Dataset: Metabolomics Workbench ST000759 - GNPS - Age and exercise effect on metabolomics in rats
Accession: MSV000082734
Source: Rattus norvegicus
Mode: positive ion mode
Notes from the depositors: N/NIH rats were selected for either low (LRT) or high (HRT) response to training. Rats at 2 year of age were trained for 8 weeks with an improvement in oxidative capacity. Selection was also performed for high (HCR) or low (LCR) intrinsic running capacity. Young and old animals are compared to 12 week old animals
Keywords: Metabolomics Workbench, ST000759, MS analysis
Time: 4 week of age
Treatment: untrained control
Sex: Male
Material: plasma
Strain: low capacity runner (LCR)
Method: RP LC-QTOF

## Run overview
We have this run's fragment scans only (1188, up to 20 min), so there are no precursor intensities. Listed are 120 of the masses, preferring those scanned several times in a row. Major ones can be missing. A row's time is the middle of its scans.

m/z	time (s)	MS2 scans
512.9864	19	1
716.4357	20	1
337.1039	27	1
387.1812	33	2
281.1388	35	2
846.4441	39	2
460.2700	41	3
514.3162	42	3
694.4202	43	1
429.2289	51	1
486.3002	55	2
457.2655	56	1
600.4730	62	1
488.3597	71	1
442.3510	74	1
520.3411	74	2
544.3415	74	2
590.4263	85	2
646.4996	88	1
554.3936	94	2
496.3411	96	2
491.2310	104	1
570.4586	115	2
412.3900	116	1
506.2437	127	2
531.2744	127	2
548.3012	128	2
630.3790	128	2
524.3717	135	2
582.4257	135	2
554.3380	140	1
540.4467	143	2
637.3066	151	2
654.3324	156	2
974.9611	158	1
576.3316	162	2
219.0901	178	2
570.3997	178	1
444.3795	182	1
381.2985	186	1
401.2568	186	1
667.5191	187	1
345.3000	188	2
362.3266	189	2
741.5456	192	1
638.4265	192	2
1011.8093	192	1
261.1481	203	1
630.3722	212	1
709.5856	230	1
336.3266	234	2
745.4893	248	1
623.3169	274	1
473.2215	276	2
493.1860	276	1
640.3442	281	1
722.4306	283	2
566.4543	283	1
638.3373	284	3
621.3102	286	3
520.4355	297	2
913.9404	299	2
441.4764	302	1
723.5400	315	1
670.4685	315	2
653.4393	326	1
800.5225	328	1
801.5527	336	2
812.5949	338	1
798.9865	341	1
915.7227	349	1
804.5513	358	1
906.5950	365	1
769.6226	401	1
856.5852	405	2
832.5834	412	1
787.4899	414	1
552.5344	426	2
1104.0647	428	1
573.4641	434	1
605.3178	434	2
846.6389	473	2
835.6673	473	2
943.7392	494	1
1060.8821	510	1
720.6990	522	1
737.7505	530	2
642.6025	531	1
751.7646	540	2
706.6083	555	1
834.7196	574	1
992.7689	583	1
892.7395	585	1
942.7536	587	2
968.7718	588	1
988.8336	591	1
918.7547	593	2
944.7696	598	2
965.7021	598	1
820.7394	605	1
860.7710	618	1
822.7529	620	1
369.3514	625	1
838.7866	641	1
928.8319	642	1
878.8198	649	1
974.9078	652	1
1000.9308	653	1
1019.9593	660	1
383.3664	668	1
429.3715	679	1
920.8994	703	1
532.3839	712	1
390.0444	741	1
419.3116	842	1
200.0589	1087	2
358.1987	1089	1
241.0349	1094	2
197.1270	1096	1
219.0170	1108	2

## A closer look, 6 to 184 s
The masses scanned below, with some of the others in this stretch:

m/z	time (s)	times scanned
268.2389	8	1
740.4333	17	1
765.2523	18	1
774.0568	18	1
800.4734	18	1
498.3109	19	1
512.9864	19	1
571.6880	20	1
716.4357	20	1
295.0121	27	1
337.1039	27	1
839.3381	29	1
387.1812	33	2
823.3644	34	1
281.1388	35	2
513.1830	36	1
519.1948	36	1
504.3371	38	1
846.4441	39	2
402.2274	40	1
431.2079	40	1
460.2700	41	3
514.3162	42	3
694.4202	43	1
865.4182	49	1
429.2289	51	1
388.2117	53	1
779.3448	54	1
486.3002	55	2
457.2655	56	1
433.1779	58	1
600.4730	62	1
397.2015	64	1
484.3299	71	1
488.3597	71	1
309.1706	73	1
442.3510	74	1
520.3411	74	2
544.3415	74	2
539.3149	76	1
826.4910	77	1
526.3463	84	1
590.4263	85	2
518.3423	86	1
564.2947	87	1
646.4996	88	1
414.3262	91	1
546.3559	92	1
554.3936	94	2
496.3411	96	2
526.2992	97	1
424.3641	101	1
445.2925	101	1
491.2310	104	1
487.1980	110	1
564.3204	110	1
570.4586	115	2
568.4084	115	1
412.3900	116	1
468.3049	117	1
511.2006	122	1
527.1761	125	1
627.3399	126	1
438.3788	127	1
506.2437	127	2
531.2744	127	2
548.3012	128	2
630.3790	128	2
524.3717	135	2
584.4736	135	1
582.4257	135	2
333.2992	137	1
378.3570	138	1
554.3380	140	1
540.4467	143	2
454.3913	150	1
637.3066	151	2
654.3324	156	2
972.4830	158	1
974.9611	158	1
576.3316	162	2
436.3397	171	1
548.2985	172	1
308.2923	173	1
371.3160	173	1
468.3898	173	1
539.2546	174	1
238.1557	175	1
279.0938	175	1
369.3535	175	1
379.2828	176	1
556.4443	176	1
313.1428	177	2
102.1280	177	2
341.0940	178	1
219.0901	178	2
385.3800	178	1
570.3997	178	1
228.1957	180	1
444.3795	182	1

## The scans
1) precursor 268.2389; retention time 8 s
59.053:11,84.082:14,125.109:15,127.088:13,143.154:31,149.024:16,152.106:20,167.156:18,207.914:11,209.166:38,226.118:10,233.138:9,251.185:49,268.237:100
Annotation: Losses from the precursor: C3H9N to 209.166. By mass alone: 143.154 C8H19N2+, 127.088 C6H11N2O+, 84.082 C5H10N+. Commonly read as 84.082 (lysine or pipecolate immonium), though other structures fit.

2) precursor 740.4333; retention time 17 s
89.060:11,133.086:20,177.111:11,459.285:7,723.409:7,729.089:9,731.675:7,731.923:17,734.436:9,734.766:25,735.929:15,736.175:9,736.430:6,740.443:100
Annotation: Losses from the precursor: NH3 to 723.409. By mass alone: 89.060 C4H9O2+. Commonly read as 89.060 (polyethylene glycol unit), though other structures fit.

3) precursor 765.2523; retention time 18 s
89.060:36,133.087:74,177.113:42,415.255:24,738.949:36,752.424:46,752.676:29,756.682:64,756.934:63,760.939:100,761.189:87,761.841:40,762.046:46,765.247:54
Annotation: By mass alone: 133.087 C6H13O3+, 89.060 C4H9O2+. Commonly read as 133.087 (polyethylene glycol unit), 89.060 (polyethylene glycol unit), though other structures fit.

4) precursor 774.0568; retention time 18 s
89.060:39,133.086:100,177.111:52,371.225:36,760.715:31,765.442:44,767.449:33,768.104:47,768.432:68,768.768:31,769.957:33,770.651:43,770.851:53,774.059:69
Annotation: By mass alone: 89.060 C4H9O2+. Commonly read as 89.060 (polyethylene glycol unit), though other structures fit.

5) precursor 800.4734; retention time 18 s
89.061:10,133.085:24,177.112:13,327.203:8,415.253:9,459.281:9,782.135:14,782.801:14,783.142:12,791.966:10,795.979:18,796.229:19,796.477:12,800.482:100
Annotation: By mass alone: 89.061 C4H9O2+. Commonly read as 89.061 (polyethylene glycol unit), though other structures fit.

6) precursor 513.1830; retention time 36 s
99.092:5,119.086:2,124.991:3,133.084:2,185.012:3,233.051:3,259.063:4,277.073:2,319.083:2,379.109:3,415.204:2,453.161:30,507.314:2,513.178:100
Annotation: Losses from the precursor: C2H4O2 to 453.161. By mass alone: 119.086 C9H11+, 99.092 C5H11N2+.

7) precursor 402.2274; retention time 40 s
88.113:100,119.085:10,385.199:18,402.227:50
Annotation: By mass alone: 119.085 C9H11+, 88.113 C5H14N+.

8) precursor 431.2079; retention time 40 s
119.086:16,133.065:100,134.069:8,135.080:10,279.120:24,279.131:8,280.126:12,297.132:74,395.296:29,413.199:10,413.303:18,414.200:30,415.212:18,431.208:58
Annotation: Ion formula probably C24H31O7+. A better scan would help confirm this.
Peak formulas, by exact mass:
119.086 C9H11+
133.065 C9H9O+
280.126 C22H16+•
297.132 C15H21O6+
413.199 C24H29O6+
431.208 C24H31O7+ precursor

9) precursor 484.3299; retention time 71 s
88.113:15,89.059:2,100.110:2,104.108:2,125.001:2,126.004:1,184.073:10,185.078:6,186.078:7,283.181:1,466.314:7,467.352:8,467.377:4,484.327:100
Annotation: By mass alone: 104.108 C5H14NO+, 88.113 C5H14N+.

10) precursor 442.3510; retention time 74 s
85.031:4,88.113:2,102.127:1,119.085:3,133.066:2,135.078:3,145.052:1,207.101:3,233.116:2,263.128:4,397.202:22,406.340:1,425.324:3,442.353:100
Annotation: Losses from the precursor: NH3 to 425.324. By mass alone: 102.127 C6H16N+, 88.113 C5H14N+.

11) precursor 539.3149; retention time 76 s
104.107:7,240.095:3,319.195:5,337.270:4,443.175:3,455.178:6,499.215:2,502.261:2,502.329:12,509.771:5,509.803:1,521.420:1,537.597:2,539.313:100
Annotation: By mass alone: 104.107 C5H14NO+. Commonly read as 104.107 (choline), though other structures fit.

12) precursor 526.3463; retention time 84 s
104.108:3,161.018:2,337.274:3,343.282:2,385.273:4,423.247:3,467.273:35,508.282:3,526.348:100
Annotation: Losses from the precursor: C3H9N to 467.273. By mass alone: 104.108 C5H14NO+.

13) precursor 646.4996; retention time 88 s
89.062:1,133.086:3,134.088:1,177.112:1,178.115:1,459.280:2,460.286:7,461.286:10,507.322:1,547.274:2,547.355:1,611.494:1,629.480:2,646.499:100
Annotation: Ion formula probably C32H70NO11+. What was isolated is the M+2 isotope of that ion.

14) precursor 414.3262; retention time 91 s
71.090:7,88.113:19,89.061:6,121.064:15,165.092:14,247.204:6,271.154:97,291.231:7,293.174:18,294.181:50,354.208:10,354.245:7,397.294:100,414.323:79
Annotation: By mass alone: 89.061 C4H9O2+, 88.113 C5H14N+.

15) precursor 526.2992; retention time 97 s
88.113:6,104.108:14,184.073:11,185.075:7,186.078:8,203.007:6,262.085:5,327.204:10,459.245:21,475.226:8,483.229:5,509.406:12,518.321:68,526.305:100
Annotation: By mass alone: 104.108 C5H14NO+, 88.113 C5H14N+. Commonly read as 104.108 (choline), though other structures fit.

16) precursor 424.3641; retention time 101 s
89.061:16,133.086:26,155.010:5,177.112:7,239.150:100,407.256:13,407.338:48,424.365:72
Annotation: Laureth-5, CCCCCCCCCCCCOCCOCCOCCOCCOCCO or a close isomer (C22H46O6, [M+NH4]+). Likely class: Organooxygen compounds.
Peak formulas, by exact mass:
239.150 C10H23O6+
407.338 C22H47O6+
424.365 C22H50NO6+ precursor
Ranked candidates for C22H46O6 [M+NH4]+:
Laureth-5, CCCCCCCCCCCCOCCOCCOCCOCCOCCO, p=0.39
CCCCCCCCCCC(C)OCCOCCOCCOCCOCCO, p=0.04
none of these, p=0.57

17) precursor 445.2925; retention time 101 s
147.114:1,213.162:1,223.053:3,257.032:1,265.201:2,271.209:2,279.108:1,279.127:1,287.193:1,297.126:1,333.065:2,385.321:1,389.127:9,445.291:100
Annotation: Comes out with scan 16, and the two masses fit one molecule, C22H46O6, as [M+NH4]+ there and [M+K]+ here. That would make the ion C22H46KO6+.

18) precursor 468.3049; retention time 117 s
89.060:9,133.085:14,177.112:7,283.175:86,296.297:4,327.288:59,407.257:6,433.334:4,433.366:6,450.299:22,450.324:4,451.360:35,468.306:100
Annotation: Ion formula C22H47NO7P+; adduct and structure open.

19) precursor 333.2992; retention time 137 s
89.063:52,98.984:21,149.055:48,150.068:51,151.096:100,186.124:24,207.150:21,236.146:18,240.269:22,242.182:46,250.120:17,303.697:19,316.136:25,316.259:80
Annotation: Ion formula C19H41O4+; adduct and structure open. A better scan would help confirm this.

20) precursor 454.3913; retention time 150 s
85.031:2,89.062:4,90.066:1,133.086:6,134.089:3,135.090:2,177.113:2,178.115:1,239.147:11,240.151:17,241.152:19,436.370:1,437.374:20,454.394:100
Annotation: Ion formula probably C24H54NO6+. What was isolated is the M+2 isotope of that ion.

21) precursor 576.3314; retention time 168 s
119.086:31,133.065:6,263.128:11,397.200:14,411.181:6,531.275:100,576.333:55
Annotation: Losses from the precursor: C2H7N to 531.275. By mass alone: 119.086 C9H11+. Formula candidates: C28H51NO9P+ 0.26; C35H46NO6+ 0.20.

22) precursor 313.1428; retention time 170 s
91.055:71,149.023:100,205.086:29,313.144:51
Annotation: [M+H]+ of C19H20O4; probably Benzyl butyl phthalate, CCCCOC(=O)c1ccccc1C(=O)OCc1ccccc1 or a near isomer. Likely class: Benzene and substituted derivatives.
Peak formulas, by exact mass:
91.055 C7H7+
149.023 C8H5O3+
205.086 C12H13O3+
313.144 C19H21O4+ precursor
Ranked candidates for C19H20O4 [M+H]+:
Benzyl butyl phthalate, CCCCOC(=O)c1ccccc1C(=O)OCc1ccccc1, p=0.45
none of these, p=0.55

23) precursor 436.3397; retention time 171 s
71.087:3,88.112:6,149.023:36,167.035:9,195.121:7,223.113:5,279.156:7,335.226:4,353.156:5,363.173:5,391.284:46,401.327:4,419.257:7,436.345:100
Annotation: Likely formula C26H42O4 ([M+NH4]+, ion C26H46NO4+). Likely class: Benzene and substituted derivatives. A better scan would help confirm this.
Peak formulas, by exact mass:
149.023 C8H5O3+
167.035 C8H7O4+
223.113 C16H15O+
391.284 C24H39O4+
436.345 C26H46NO4+ precursor

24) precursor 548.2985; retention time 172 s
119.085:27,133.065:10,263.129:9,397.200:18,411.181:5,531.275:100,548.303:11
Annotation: Likely formula C33H38O6 ([M+NH4]+, ion C33H42NO6+).
Peak formulas, by exact mass:
119.085 C9H11+
133.065 C9H9O+
263.129 C15H19O4+
397.200 C24H29O5+
411.181 C24H27O6+
531.275 C33H39O6+
548.303 C33H42NO6+ precursor

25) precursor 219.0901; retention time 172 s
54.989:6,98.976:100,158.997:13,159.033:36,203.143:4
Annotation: Reads as metal adduct ion.

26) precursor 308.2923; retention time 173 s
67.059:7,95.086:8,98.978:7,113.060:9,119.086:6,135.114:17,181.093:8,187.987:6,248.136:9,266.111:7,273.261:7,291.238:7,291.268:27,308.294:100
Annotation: Losses from the precursor: NH3 to 291.268. By mass alone: 95.086 C7H11+.

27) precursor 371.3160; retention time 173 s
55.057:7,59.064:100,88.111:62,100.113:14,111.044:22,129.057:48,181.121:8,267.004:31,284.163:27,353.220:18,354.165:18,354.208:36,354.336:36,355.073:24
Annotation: Ion formula probably C22H43O4+. The call may need more than this one scan.

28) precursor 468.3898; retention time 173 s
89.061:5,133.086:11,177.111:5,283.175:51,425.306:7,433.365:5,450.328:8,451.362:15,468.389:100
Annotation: [M+NH4]+ of C24H50O7; a weak lead is Hexaethylene glycol monododecyl ether, CCCCCCCCCCCCOCCOCCOCCOCCOCCOCCO or something close to it.
Peak formulas, by exact mass:
283.175 C12H27O7+
451.362 C24H51O7+
468.389 C24H54NO7+ precursor
Ranked candidates for C24H50O7 [M+NH4]+:
Hexaethylene glycol monododecyl ether, CCCCCCCCCCCCOCCOCCOCCOCCOCCOCCO, p=0.27
CCCCCCCCCCC(C)OCCOCCOCCOCCOCCOCCO (in silico), p=0.04
CCCCCCCC(CCCC)OCCOCCOCCOCCOCCOCCO, p=0.03
none of these, p=0.66

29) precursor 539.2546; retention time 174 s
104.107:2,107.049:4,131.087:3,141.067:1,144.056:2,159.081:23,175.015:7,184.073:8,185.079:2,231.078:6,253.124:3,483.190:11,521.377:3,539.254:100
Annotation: By mass alone: 131.087 C10H11+, 104.107 C5H14NO+.

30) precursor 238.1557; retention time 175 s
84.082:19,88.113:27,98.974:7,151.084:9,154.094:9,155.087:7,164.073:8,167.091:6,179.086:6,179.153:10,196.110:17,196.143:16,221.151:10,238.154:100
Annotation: By mass alone: 88.113 C5H14N+, 84.082 C5H10N+. Commonly read as 84.082 (lysine or pipecolate immonium), though other structures fit.

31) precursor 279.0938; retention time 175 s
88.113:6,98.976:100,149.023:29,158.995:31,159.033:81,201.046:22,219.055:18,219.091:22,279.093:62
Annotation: Reads as metal adduct ion.

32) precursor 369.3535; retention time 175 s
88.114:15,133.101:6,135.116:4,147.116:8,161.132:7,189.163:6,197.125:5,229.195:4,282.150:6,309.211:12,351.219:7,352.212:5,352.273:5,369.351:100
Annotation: By mass alone: 133.101 C10H13+.

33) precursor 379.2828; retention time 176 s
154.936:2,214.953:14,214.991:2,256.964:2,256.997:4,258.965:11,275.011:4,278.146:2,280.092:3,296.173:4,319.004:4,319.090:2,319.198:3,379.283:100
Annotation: Ion formula probably C21H40NaO4+. Another ion of the same compound would help confirm this.

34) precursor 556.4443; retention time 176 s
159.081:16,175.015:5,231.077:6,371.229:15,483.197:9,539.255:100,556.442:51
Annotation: Ion formula probably C28H62NO9+.

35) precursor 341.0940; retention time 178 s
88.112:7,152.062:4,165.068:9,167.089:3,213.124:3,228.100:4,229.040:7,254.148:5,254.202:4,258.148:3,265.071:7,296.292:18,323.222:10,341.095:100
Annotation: By mass alone: 88.112 C5H14N+.

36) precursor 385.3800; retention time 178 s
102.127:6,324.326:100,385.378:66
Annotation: Formula candidates: C23H49N2O2+ 0.37.

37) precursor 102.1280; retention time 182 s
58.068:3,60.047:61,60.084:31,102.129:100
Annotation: Ion formula probably C6H16N+.

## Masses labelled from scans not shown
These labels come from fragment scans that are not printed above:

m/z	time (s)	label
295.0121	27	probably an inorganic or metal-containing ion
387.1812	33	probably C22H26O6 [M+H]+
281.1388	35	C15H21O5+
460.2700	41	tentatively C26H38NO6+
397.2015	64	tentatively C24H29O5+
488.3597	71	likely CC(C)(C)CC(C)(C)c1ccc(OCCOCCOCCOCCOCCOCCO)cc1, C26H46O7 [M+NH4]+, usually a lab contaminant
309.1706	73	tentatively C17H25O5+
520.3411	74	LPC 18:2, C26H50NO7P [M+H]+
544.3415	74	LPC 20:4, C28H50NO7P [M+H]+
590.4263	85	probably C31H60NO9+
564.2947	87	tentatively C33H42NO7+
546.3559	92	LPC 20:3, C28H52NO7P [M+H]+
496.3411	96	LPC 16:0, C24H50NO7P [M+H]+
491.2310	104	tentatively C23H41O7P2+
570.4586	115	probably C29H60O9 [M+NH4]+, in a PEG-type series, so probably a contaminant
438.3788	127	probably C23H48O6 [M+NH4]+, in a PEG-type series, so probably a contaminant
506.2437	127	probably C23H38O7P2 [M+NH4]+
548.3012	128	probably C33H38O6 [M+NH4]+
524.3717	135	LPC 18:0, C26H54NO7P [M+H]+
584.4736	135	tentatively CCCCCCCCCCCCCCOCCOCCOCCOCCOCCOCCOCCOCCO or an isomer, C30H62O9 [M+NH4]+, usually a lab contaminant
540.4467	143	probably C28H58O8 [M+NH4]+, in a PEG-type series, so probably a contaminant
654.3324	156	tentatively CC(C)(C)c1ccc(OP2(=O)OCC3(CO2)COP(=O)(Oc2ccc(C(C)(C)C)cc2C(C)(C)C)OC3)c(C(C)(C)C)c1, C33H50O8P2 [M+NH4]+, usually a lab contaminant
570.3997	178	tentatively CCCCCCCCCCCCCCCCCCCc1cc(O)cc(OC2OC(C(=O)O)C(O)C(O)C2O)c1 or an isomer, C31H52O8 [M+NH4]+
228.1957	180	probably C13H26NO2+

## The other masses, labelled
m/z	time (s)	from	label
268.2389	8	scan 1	unknown
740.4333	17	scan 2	unknown
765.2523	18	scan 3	unknown
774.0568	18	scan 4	unknown
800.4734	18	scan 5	unknown
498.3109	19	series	probably a PEG-type polymer or detergent, in a series with steps of C2H4O
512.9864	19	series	probably a PEG-type polymer or detergent, in a series with steps of C2H4O
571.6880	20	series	probably a PEG-type polymer or detergent, in a series with steps of C2H4O
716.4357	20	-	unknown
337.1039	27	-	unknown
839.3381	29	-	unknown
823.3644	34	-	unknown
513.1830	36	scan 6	unknown
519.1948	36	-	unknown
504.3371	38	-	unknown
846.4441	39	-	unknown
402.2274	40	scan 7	unknown
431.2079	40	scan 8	tentatively C24H31O7+
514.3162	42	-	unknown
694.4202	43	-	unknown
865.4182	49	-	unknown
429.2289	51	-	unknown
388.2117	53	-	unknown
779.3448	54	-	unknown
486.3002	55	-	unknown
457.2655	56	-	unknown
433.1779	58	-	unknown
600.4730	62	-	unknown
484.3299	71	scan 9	unknown
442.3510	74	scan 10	unknown
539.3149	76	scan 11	unknown
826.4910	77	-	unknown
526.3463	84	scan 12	unknown
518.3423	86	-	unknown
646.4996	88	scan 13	perhaps an isotope peak of C32H70NO11+
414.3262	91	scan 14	unknown
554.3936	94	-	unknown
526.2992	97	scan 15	unknown
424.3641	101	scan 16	Laureth-5 or an isomer, C22H46O6 [M+NH4]+, usually a lab contaminant
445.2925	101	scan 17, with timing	probably [M+K]+ of the molecule that gives 424.3641 (Laureth-5 or an isomer), usually a lab contaminant
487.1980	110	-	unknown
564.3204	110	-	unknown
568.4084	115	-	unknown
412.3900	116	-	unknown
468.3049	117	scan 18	probably C22H47NO7P+
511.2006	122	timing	probably [M+Na]+ of the molecule that gives 506.2437 (C23H38O7P2)
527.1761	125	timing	probably [M+K]+ of the molecule that gives 506.2437 (C23H38O7P2)
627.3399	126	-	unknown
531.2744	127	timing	probably [M+H]+ of the molecule that gives 548.3012 (C33H38O6)
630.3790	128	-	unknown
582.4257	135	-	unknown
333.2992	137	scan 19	probably C19H41O4+
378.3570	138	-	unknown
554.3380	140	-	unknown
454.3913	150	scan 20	perhaps an isotope peak of C24H54NO6+
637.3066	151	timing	probably [M+H]+ of the molecule that gives 654.3324 (C33H50O8P2), usually a lab contaminant
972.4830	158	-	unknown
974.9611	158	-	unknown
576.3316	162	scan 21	unknown
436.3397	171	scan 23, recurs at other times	probably C26H42O4 [M+NH4]+ (perhaps background, or a peak's tail)
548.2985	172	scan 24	probably C33H38O6 [M+NH4]+
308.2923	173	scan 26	unknown
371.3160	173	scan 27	tentatively C22H43O4+
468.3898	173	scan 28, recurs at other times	tentatively Hexaethylene glycol monododecyl ether or an isomer, C24H50O7 [M+NH4]+, usually a lab contaminant (perhaps background, or a peak's tail)
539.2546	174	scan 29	unknown
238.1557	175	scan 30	unknown
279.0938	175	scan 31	probably a metal adduct ion
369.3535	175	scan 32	unknown
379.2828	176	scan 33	tentatively C21H40NaO4+
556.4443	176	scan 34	tentatively C28H62NO9+
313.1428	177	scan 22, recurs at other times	likely Benzyl butyl phthalate or an isomer, C19H20O4 [M+H]+, usually a lab contaminant (perhaps background, or a peak's tail)
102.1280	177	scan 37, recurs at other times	tentatively C6H16N+ (perhaps background, or a peak's tail)
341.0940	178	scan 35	unknown
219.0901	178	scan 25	probably a metal adduct ion
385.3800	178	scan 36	unknown
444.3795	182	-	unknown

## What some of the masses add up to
- At 101 s, 2 masses probably come from one molecule, Laureth-5 or an isomer (C22H46O6), usually a lab contaminant: 424.3641 [M+NH4]+ and 445.2925 [M+K]+.
- At 127 s, 3 masses probably come from one molecule, C23H38O7P2: 506.2437 [M+NH4]+, 511.2006 [M+Na]+ and 527.1761 [M+K]+.
- At 128 s, 2 masses probably come from one molecule, C33H38O6: 548.3012 [M+NH4]+ and 531.2744 [M+H]+.
- At 156 s, 2 masses probably come from one molecule, tentatively CC(C)(C)c1ccc(OP2(=O)OCC3(CO2)COP(=O)(Oc2ccc(C(C)(C)C)cc2C(C)(C)C)OC3)c(C(C)(C)C)c1 (C33H50O8P2), usually a lab contaminant: 654.3324 [M+NH4]+ and 637.3066 [M+H]+.